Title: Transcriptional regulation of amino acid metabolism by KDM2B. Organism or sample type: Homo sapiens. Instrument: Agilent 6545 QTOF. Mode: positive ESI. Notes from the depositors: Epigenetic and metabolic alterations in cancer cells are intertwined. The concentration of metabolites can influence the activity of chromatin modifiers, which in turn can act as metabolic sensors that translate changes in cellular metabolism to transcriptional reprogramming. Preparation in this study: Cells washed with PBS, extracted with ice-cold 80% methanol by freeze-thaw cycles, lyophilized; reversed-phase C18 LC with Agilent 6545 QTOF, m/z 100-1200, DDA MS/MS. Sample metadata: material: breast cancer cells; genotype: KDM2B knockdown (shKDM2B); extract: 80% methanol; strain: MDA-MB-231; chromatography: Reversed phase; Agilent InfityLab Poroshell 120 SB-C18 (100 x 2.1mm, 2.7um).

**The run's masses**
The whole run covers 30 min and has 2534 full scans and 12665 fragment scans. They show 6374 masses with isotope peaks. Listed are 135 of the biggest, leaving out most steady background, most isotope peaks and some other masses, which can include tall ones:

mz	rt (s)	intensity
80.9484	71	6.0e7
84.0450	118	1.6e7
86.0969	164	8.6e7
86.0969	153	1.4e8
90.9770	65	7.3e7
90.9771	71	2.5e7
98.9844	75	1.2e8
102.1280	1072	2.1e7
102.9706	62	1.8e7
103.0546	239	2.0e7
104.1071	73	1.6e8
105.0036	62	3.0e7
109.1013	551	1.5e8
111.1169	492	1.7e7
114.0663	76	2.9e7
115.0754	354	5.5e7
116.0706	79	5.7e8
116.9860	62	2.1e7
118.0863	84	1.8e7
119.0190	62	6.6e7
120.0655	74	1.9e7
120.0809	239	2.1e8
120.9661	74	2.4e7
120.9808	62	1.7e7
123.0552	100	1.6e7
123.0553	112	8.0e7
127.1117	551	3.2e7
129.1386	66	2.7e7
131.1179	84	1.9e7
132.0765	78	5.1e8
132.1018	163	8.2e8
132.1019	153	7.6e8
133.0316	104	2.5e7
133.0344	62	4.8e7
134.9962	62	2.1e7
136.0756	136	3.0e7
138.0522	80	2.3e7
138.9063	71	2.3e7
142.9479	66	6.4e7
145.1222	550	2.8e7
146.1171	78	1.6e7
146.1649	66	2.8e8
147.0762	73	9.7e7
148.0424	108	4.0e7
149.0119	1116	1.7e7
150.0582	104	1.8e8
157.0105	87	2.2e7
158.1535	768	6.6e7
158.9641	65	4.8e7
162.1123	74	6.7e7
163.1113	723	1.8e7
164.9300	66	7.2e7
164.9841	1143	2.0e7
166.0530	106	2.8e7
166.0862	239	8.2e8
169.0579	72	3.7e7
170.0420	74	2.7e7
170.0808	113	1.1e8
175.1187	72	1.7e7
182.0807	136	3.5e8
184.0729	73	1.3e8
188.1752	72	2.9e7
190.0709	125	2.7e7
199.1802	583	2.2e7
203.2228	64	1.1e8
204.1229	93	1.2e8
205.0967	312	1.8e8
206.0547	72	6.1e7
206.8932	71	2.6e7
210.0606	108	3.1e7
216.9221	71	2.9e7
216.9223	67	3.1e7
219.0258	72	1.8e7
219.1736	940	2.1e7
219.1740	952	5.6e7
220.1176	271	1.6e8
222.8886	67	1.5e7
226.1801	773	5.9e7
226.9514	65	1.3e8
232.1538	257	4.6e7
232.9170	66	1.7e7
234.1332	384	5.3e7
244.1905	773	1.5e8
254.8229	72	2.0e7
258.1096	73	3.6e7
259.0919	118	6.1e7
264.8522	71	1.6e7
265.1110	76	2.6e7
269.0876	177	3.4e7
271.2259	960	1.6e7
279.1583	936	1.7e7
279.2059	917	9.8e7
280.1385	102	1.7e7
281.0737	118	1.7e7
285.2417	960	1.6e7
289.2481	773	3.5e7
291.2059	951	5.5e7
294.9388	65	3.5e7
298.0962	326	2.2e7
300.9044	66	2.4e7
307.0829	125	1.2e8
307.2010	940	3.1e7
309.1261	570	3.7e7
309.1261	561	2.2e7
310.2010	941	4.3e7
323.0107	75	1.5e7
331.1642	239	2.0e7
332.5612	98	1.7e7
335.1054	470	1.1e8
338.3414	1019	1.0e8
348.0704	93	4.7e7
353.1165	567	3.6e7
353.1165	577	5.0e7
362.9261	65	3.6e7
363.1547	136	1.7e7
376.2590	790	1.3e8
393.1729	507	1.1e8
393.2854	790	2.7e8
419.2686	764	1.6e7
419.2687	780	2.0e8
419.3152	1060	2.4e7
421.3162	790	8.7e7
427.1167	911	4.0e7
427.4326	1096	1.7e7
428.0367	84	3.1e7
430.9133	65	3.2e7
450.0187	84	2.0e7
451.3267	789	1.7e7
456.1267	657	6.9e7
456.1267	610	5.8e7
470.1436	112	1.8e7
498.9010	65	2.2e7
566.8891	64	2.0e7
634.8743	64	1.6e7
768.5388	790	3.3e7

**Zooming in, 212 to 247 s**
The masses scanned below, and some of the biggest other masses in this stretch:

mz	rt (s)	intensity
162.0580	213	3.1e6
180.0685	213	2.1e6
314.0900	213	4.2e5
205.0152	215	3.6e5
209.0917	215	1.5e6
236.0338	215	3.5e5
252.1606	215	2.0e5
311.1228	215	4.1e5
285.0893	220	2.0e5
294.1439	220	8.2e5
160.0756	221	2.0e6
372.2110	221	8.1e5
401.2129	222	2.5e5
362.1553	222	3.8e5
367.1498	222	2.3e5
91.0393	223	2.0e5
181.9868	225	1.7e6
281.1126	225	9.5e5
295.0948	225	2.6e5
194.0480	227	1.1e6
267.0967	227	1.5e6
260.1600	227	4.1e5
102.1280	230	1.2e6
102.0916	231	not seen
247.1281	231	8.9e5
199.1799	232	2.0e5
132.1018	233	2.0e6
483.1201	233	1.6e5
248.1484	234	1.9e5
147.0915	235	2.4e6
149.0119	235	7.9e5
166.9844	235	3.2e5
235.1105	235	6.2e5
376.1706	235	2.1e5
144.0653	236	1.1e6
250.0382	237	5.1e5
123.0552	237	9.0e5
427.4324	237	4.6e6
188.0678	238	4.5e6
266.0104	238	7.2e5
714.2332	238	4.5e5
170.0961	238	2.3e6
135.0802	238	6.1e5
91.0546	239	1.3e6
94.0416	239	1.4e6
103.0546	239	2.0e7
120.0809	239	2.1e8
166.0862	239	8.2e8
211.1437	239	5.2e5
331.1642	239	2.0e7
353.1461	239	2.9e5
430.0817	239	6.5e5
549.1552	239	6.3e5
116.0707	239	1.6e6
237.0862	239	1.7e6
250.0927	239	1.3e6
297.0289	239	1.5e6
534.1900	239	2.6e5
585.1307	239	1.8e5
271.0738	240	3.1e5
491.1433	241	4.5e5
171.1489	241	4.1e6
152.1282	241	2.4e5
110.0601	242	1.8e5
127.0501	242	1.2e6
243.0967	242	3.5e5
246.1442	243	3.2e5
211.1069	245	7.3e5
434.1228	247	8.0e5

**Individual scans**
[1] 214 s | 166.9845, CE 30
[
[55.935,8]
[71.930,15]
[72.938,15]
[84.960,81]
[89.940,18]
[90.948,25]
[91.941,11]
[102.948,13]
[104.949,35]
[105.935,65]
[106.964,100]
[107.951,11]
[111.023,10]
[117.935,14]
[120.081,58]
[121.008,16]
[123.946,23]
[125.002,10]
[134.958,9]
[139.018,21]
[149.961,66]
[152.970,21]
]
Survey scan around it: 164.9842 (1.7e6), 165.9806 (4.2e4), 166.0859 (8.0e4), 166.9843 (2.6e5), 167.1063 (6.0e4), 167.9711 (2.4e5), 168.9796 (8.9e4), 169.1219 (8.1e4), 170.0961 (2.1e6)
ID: Likely inorganic or metal-containing ion. Confidence 0.80.

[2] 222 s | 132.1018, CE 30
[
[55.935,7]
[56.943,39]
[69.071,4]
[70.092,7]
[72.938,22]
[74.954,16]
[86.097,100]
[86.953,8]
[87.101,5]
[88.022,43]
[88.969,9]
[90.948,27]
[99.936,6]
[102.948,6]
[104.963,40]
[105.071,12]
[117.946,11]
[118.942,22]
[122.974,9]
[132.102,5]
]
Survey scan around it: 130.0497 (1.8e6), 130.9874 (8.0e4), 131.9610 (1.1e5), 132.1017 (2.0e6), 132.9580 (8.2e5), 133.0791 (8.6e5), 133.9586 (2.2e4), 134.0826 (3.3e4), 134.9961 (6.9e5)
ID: Ion formula C6H14NO2+; adduct and structure open. Some main peaks are unassigned, so the spectrum may be mixed.

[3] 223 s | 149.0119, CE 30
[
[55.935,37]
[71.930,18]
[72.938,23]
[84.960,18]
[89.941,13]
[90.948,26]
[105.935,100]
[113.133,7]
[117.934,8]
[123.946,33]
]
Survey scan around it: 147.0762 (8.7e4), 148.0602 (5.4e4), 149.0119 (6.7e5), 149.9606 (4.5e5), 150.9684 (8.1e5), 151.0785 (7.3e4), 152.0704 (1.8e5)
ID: Likely inorganic or metal-containing ion. Confidence 0.80.

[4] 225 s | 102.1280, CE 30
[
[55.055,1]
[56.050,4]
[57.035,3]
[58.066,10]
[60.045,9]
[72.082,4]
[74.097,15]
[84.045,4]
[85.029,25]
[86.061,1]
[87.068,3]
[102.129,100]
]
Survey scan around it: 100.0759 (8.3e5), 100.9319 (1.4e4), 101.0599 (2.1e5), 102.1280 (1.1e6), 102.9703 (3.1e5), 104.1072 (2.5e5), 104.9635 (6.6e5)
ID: Likely formula C6H15N ([M+H]+, ion C6H16N+).

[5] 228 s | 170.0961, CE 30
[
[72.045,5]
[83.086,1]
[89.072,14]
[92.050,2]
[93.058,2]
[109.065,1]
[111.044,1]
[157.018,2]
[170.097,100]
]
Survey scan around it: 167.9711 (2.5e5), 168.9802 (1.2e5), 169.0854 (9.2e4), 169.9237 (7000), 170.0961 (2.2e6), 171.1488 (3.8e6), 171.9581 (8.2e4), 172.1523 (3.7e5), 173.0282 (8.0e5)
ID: Ion formula C12H12N+; adduct and structure open.

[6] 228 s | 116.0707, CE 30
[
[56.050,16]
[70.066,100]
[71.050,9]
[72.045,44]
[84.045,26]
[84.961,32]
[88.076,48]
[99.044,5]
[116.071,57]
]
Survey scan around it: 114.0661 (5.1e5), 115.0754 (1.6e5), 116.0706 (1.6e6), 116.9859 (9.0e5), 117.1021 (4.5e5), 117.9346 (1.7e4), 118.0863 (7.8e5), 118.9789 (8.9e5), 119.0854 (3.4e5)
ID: Likely formula C5H9NO2 ([M+H]+, ion C5H10NO2+). Confidence 0.77.
Assigned peaks: 56.050 = C3H6N+ (C2H4O2 lost); 70.066 = C4H8N+ (CH2O2 lost); 71.050 = C4H7O+ (CH3NO lost); 72.045 = C3H6NO+ (C2H4O lost); 84.045 = C4H6NO+ (CH4O lost); 88.076 = C4H10NO+ (CO lost); 99.044 = C5H7O2+ (NH3 lost); 116.071 = C5H10NO2+ precursor

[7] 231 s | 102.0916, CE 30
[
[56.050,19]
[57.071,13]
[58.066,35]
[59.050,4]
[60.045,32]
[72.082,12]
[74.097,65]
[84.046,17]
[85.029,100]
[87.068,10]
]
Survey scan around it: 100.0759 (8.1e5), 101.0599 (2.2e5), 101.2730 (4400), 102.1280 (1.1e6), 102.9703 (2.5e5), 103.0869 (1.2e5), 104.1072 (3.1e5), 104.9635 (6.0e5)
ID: Ion formula C5H12NO+; adduct and structure open. Confidence 0.93.
Assigned peaks: 56.050 = C3H6N+ (C2H6O lost); 57.071 = C4H9+ (CH3NO lost); 58.066 = C3H8N+ (C2H4O lost); 59.050 = C3H7O+ (C2H5N lost); 60.045 = C2H6NO+ (C3H6 lost); 72.082 = C4H10N+ (CH2O lost); 74.097 = C4H12N+ (CO lost)

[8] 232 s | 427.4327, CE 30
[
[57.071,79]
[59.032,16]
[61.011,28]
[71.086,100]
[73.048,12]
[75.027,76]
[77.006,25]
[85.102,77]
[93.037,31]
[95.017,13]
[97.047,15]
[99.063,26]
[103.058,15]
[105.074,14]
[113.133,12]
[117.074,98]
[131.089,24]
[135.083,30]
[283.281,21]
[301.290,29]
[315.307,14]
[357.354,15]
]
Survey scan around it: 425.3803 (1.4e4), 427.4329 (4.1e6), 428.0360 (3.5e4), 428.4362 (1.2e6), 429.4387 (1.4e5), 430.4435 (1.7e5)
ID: Low-mass fragments fit 113.133 C8H17+, 85.102 C6H13+, 71.086 C5H11+.

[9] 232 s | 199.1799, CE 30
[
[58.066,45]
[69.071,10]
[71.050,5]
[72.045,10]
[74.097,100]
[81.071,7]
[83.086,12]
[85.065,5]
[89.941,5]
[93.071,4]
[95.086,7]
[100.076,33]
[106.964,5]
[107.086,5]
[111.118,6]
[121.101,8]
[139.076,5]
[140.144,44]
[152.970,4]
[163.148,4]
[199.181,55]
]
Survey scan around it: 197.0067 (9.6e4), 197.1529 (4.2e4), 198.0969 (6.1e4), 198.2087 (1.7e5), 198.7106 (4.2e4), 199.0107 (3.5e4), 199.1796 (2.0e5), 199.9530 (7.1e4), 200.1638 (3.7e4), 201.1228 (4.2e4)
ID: Ion formula probably C11H23N2O+. Confidence 0.82.
Assigned peaks: 58.066 = C3H8N+; 69.071 = C5H9+; 71.050 = C4H7O+; 72.045 = C3H6NO+; 74.097 = C4H12N+; 81.071 = C6H9+; 83.086 = C6H11+; 85.065 = C5H9O+; 93.071 = C7H9+; 95.086 = C7H11+; 100.076 = C5H10NO+ (C6H13N lost); 107.086 = C8H11+; 111.118 = C8H15+ (C3H8N2O lost); 121.101 = C9H13+; 140.144 = C9H18N+ (C2H5NO lost); 199.181 = C11H23N2O+ precursor

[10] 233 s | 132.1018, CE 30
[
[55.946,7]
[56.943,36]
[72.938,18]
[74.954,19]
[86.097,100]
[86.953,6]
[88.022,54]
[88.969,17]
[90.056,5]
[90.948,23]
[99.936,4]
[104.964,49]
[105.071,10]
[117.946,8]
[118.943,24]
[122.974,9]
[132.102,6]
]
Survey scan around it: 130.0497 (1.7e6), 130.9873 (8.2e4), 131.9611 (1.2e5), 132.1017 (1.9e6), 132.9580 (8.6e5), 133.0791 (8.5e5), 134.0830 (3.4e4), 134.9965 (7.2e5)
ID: Ion formula C6H14NO2+; adduct and structure open. Some main peaks are unassigned, so the spectrum may be mixed.

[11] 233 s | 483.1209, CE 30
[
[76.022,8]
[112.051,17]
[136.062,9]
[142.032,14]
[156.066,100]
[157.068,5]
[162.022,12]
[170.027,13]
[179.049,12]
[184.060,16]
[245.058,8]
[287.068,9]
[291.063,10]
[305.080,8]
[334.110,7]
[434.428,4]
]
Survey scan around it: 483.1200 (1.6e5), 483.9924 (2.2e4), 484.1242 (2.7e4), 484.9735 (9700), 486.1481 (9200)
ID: Likely formula C16H26N4O9S2 ([M+H]+, ion C16H27N4O9S2+). Confidence 0.96.
Candidates for C16H26N4O9S2 [M+H]+, with the chance of each: CC(NC(CCC(=O)NC(CS)C(=O)NCC(=O)O)C(=O)O)C(=O)NC(CS)C(=O)O (in silico): 0.22; not listed: 0.78
Assigned peaks: 76.022 = C2H6NS+; 112.051 = C4H6N3O+; 142.032 = C6H8NOS+; 156.066 = C7H10NO3+; 170.027 = C7H8NO2S+; 184.060 = C6H8N4O3+•; 305.080 = C11H17N2O6S+

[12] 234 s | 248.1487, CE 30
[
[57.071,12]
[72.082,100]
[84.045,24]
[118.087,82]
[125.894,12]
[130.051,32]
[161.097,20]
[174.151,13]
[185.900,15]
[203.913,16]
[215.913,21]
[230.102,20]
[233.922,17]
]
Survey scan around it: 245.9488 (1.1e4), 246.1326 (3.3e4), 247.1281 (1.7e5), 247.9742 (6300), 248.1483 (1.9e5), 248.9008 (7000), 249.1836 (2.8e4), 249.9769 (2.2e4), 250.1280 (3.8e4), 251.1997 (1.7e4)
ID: Likely formula C11H21NO5 ([M+H]+, ion C11H22NO5+). Confidence 0.94. Class: Carboxylic acids and derivatives.
Candidates for C11H21NO5 [M+H]+, with the chance of each: CC(C)C(NC(=O)C(O)C(C)(C)CO)C(=O)O (in silico): 0.10; CCCC(NC(=O)C(O)C(C)(C)CO)C(=O)O (in silico): 0.03; not listed: 0.87
Assigned peaks: 57.071 = C4H9+; 72.082 = C4H10N+; 84.045 = C4H6NO+; 118.087 = C5H12NO2+; 130.051 = C5H8NO3+

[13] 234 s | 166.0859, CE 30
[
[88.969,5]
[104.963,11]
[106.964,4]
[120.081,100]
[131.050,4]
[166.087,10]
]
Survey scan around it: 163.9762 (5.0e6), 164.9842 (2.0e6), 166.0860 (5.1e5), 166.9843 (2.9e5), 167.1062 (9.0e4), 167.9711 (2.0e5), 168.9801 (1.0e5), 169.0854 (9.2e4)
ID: [M+H]+ of C9H11NO2, probably Phenylalanine, NC(Cc1ccccc1)C(=O)O. Confidence 0.88. Class: Carboxylic acids and derivatives.
Candidates for C9H11NO2 [M+H]+, with the chance of each: Phenylalanine, NC(Cc1ccccc1)C(=O)O: 0.88; not listed: 0.12
Assigned peaks: 120.081 = C8H10N+ phenylalanine immonium; 131.050 = C9H7O+ (H2O + NH3 lost); 166.087 = C9H12NO2+ precursor

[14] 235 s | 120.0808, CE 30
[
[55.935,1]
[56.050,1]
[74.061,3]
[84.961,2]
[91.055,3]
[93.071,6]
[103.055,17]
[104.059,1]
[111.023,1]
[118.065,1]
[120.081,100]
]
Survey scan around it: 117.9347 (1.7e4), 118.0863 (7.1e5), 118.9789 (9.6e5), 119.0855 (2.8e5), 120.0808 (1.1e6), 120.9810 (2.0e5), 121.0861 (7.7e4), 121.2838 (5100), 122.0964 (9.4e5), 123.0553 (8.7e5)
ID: Appears at about the same time as scan 13, whose fragments include this mass, so it may be a piece formed before the scan. Going by this scan only: Ion formula C8H10N+; adduct and structure open. Possibly formed in the source. Confidence 1.00.
Assigned peaks: 56.050 = C3H6N+ (C5H4 lost); 91.055 = C7H7+ (CH3N lost); 93.071 = C7H9+ (HCN lost); 103.055 = C8H7+ (NH3 lost); 120.081 = C8H10N+ precursor

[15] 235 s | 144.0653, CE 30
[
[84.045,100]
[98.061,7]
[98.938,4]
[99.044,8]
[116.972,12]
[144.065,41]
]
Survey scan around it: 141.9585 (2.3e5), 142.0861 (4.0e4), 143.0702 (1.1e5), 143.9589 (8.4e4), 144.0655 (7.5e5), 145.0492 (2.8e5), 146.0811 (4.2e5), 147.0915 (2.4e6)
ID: Ion formula C6H10NO3+; adduct and structure open. Confidence 1.00. Class: Carboxylic acids and derivatives.
Candidates, with the chance of each: Methyl L-pyroglutamate, COC(=O)C1CCC(O)=N1 as [M+H]+: 0.36; Glutamic acid gamma methyl ester, COC(=O)CCC(N)C(=O)O as [M+H-H2O]+: 0.05; methyl glutamate, COC(=O)C(N)CCC(=O)O as [M+H-H2O]+: 0.04; not listed: 0.55
Assigned peaks: 84.045 = C4H6NO+ (C2H4O2 lost); 98.061 = C5H8NO+ (CH2O2 lost); 99.044 = C5H7O2+ (CH3NO lost); 144.065 = C6H10NO3+ precursor

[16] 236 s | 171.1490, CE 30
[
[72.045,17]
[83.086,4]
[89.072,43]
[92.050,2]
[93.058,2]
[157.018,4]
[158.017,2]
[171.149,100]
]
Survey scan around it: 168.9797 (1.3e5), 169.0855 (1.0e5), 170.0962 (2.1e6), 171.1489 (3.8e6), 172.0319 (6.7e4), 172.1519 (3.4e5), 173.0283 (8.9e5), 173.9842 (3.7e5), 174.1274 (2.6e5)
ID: [M+H]+ of C9H18N2O; best candidate, uncertain: 3-Cyclohexyl-1,1-dimethylurea, CN(C)C(=O)NC1CCCCC1. Confidence 0.65.
Candidates for C9H18N2O [M+H]+, with the chance of each: 3-Cyclohexyl-1,1-dimethylurea, CN(C)C(=O)NC1CCCCC1: 0.65; not listed: 0.35
Assigned peaks: 72.045 = C3H6NO+ (C6H13N lost); 83.086 = C6H11+ (C3H8N2O lost); 89.072 = C3H9N2O+ (C6H10 lost); 92.050 = C6H6N+; 171.149 = C9H19N2O+ precursor

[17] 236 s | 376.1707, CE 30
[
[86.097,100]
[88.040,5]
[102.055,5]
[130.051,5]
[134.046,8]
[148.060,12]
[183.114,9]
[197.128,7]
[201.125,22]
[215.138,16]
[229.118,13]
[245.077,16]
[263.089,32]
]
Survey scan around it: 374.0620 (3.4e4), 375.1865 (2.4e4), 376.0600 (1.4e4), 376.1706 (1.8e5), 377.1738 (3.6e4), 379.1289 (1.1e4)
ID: [M+H]+ of C15H25N3O8; a weak lead is Ile-Asp-Glu, CCC(C)C(N)C(=O)NC(CC(=O)O)C(=O)NC(CCC(=O)O)C(=O)O or something close to it. Confidence 0.52.
Candidates for C15H25N3O8 [M+H]+, with the chance of each: Ile-Asp-Glu, CCC(C)C(N)C(=O)NC(CC(=O)O)C(=O)NC(CCC(=O)O)C(=O)O: 0.38; Leu-Asp-Glu, CC(C)CC(N)C(=O)NC(CC(=O)O)C(=O)NC(CCC(=O)O)C(=O)O: 0.05; not listed: 0.57
Assigned peaks: 86.097 = C5H12N+; 88.040 = C3H6NO2+; 102.055 = C4H8NO2+; 130.051 = C5H8NO3+; 134.046 = C4H8NO4+; 183.114 = C9H15N2O2+; 229.118 = C10H17N2O4+; 245.077 = C9H13N2O6+; 263.089 = C9H15N2O7+

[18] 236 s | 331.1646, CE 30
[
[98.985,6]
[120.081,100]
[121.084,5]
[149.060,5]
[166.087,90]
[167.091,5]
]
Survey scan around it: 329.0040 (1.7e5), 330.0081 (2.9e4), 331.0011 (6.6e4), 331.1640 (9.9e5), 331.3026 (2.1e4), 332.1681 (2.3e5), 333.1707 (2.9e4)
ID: Elutes with scan 13, and the two masses fit one molecule, C9H11NO2, as [M+H]+ there and [2M+H]+ here. The ion is then C18H23N2O4+.
Assigned peaks: 120.081 = C8H10N+; 149.060 = C9H9O2+; 166.087 = C9H12NO2+

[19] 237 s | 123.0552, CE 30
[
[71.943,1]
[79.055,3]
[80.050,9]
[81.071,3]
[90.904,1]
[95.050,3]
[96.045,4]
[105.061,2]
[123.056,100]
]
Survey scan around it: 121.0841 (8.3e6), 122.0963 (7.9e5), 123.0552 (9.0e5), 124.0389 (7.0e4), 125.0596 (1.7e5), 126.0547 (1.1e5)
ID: [M+H]+ of C6H6N2O; probably Nicotinamide, NC(=O)c1cccnc1 or a near isomer. Confidence 0.72.
Candidates for C6H6N2O [M+H]+, with the chance of each: Nicotinamide, NC(=O)c1cccnc1: 0.44; Isonicotinamide, NC(=O)c1ccncc1: 0.05; not listed: 0.51
Assigned peaks: 80.050 = C5H6N+ (HNCO lost); 96.045 = C5H6NO+ (HCN lost); 123.056 = C6H7N2O+ precursor

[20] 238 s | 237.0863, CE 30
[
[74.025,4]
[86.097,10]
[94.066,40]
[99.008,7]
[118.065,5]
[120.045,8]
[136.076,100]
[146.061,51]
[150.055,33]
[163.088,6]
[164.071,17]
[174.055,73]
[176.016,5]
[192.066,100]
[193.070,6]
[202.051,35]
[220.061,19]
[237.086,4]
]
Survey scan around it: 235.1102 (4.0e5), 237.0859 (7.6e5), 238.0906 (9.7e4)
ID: Neutral formula C11H12N2O4 ([M+H]+); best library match Formylkynurenine, SMILES NC(CC(=O)c1ccccc1NC=O)C(=O)O. Compound class: Organic oxygen compounds > Organooxygen compounds.
Assigned peaks: 74.025 = C2H4NO2+; 94.066 = C6H8N+; 99.008 = C4H3O3+; 118.065 = C8H8N+; 120.045 = C7H6NO+ from *c1ccccc1NC=O; 136.076 = C8H10NO+; 146.061 = C9H8NO+ (C2H5NO3 lost); 150.055 = C8H8NO2+ from *C(=O)c1ccccc1NC=O; 163.088 = C9H11N2O+ (C2H2O3 lost); 164.071 = C9H10NO2+ from *CC(=O)c1ccccc1NC=O; 174.055 = C10H8NO2+ (CH5NO2 lost); 192.066 = C10H10NO3+ (CH3NO lost); 202.051 = C11H8NO3+ (H2O + NH3 lost); 220.061 = C11H10NO4+ (NH3 lost); 237.086 = C11H13N2O4+ precursor

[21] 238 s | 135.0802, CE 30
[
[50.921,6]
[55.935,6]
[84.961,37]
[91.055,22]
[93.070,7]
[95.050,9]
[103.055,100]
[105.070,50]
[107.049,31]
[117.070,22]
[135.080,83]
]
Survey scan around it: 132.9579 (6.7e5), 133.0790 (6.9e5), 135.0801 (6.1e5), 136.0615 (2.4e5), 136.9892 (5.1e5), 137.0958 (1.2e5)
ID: Ion formula C9H11O+; adduct and structure open. Confidence 1.00.
Assigned peaks: 91.055 = C7H7+ (C2H4O lost); 93.070 = C7H9+ (C2H2O lost); 95.050 = C6H7O+ (C3H4 lost); 103.055 = C8H7+ (CH4O lost); 105.070 = C8H9+ (CH2O lost); 107.049 = C7H7O+ (C2H4 lost); 117.070 = C9H9+ (H2O lost); 135.080 = C9H11O+ precursor

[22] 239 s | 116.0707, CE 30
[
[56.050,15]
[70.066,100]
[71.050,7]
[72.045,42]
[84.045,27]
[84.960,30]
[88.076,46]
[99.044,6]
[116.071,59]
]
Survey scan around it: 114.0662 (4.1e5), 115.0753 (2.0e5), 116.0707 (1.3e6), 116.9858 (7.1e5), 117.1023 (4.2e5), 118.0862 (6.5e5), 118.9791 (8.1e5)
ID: Likely formula C5H9NO2 ([M+H]+, ion C5H10NO2+). Confidence 0.77.
Assigned peaks: 56.050 = C3H6N+ (C2H4O2 lost); 70.066 = C4H8N+ (CH2O2 lost); 71.050 = C4H7O+ (CH3NO lost); 72.045 = C3H6NO+ (C2H4O lost); 84.045 = C4H6NO+ (CH4O lost); 88.076 = C4H10NO+ (CO lost); 99.044 = C5H7O2+ (NH3 lost); 116.071 = C5H10NO2+ precursor

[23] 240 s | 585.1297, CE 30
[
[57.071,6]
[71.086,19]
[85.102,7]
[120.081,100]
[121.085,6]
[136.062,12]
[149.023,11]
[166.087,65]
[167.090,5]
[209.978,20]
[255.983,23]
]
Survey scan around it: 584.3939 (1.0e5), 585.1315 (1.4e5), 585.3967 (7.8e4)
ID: Low-mass fragments fit 166.087 C9H12NO2+, 136.062 C5H6N5+, 120.081 C8H10N+, 85.102 C6H13+, 71.086 C5H11+. Often a marker: 120.081 (phenylalanine immonium); isomers are possible. The spectrum may be mixed.

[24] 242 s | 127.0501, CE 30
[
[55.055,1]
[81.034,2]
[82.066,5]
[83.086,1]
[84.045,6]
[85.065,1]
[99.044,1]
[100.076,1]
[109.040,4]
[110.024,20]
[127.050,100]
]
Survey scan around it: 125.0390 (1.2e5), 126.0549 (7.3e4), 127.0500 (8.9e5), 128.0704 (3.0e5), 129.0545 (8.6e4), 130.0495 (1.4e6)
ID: Ion formula C5H7N2O2+; adduct and structure open. Confidence 1.00.
Assigned peaks: 55.055 = C4H7+ (CN2O2 lost); 84.045 = C4H6NO+ (HNCO lost); 109.040 = C5H5N2O+ (H2O lost); 110.024 = C5H4NO2+ (NH3 lost); 127.050 = C5H7N2O2+ precursor

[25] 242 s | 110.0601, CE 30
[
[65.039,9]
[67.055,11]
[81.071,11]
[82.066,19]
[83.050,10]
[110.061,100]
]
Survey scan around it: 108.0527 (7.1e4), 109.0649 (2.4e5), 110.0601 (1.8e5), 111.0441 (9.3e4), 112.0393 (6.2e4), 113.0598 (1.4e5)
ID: Ion formula probably C6H8NO+. Confidence 0.51.
Assigned peaks: 65.039 = C5H5+ (CH3NO lost); 67.055 = C5H7+ (HNCO lost); 82.066 = C5H8N+ (CO lost); 83.050 = C5H7O+ (HCN lost); 110.061 = C6H8NO+ precursor

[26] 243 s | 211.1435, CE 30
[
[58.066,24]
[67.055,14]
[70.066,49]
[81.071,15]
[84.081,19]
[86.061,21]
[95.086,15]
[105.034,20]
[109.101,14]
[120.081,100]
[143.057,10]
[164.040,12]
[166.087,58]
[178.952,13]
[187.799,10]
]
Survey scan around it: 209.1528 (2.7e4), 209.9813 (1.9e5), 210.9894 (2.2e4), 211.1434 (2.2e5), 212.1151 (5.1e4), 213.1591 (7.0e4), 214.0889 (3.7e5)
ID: Ion formula C11H19N2O2+; adduct and structure open. Confidence 1.00.
Assigned peaks: 58.066 = C3H8N+; 67.055 = C5H7+; 70.066 = C4H8N+; 81.071 = C6H9+; 84.081 = C5H10N+; 86.061 = C4H8NO+; 95.086 = C7H11+; 105.034 = C7H5O+; 109.101 = C8H13+; 120.081 = C8H10N+ (C3H9NO2 lost); 166.087 = C9H12NO2+ (C2H7N lost)

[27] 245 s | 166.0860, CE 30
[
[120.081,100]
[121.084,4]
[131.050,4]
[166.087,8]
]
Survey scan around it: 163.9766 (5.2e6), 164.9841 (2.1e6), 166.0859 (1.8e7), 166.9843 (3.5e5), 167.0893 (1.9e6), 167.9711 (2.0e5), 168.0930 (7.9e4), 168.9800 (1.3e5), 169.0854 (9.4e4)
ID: Ion formula C9H12NO2+; adduct and structure open. Confidence 1.00. Class: Carboxylic acids and derivatives.
Assigned peaks: 120.081 = C8H10N+ (CH2O2 lost); 131.050 = C9H7O+ (H2O + NH3 lost); 166.087 = C9H12NO2+ precursor

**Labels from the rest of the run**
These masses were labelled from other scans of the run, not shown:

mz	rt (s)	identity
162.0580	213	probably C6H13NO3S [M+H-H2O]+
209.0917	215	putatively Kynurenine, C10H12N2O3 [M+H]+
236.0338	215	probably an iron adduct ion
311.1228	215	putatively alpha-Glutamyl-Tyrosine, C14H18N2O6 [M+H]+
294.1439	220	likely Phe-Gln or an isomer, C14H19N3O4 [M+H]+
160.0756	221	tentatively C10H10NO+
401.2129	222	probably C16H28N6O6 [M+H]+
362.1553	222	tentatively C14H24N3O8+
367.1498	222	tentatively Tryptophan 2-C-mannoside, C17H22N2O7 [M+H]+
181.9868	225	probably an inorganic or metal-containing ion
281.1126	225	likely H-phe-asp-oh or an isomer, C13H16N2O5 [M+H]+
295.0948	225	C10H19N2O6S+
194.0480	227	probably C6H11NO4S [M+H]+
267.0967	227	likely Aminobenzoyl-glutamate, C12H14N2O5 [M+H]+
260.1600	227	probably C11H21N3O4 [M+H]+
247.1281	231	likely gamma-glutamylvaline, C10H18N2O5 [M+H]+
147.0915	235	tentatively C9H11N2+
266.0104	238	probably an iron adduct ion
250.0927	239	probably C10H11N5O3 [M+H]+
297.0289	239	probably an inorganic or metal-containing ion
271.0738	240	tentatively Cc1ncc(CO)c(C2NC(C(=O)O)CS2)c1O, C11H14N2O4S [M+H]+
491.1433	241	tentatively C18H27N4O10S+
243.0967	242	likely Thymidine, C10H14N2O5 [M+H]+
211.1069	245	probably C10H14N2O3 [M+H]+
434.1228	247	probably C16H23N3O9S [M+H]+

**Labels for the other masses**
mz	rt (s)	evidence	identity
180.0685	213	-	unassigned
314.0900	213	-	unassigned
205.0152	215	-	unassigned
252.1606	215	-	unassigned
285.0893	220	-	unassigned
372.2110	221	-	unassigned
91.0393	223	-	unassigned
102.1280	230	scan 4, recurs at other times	probably C6H15N [M+H]+ (perhaps background, or a peak's tail)
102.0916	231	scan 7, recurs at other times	C5H12NO+ (not in the survey scan, so doubtful) (perhaps background, or a peak's tail)
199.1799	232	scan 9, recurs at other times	tentatively C11H23N2O+ (perhaps background, or a peak's tail)
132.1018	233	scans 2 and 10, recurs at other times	probably C6H14NO2+ (the spectrum may be mixed) (perhaps background, or a peak's tail)
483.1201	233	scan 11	probably C16H26N4O9S2 [M+H]+
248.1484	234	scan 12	probably C11H21NO5 [M+H]+
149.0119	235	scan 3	probably an inorganic or metal-containing ion
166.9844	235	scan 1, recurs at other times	probably an inorganic or metal-containing ion (perhaps background, or a peak's tail)
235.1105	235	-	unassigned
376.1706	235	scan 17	tentatively Ile-Asp-Glu or an isomer, C15H25N3O8 [M+H]+
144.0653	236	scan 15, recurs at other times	C6H10NO3+ (perhaps background, or a peak's tail)
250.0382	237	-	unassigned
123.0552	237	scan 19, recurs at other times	likely Nicotinamide or an isomer, C6H6N2O [M+H]+ (perhaps background, or a peak's tail)
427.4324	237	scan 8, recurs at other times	unassigned (perhaps background, or a peak's tail)
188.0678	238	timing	probably [M+Na]+ of the molecule that gives 166.0862 (likely Phenylalanine)
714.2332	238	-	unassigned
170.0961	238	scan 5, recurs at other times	probably C12H12N+ (perhaps background, or a peak's tail)
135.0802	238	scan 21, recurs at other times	C9H11O+ (perhaps background, or a peak's tail)
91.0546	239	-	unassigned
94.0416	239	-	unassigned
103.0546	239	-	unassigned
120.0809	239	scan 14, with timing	C8H10N+, probably an in-source fragment of the molecule that gives 166.0862 (likely Phenylalanine)
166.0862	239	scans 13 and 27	likely Phenylalanine, C9H11NO2 [M+H]+
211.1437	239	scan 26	C11H19N2O2+
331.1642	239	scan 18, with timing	probably [2M+H]+ of the molecule that gives 166.0862 (likely Phenylalanine)
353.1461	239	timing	probably [2M+Na]+ of the molecule that gives 166.0862 (likely Phenylalanine)
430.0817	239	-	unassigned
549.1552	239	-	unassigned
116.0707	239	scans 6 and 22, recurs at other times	probably C5H9NO2 [M+H]+ (perhaps background, or a peak's tail)
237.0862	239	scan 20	putatively Formylkynurenine, C11H12N2O4 [M+H]+
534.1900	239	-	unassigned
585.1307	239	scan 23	unassigned
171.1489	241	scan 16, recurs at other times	tentatively 3-Cyclohexyl-1,1-dimethylurea, C9H18N2O [M+H]+ (perhaps background, or a peak's tail)
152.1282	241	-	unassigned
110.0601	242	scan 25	tentatively C6H8NO+
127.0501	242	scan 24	C5H7N2O2+
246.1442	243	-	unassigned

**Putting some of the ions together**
- At 239 s, 5 masses probably come from one molecule, likely Phenylalanine (C9H11NO2): 166.0862 [M+H]+, 188.0678 [M+Na]+, 331.1642 [2M+H]+, 353.1461 [2M+Na]+ and 120.0809 fragment.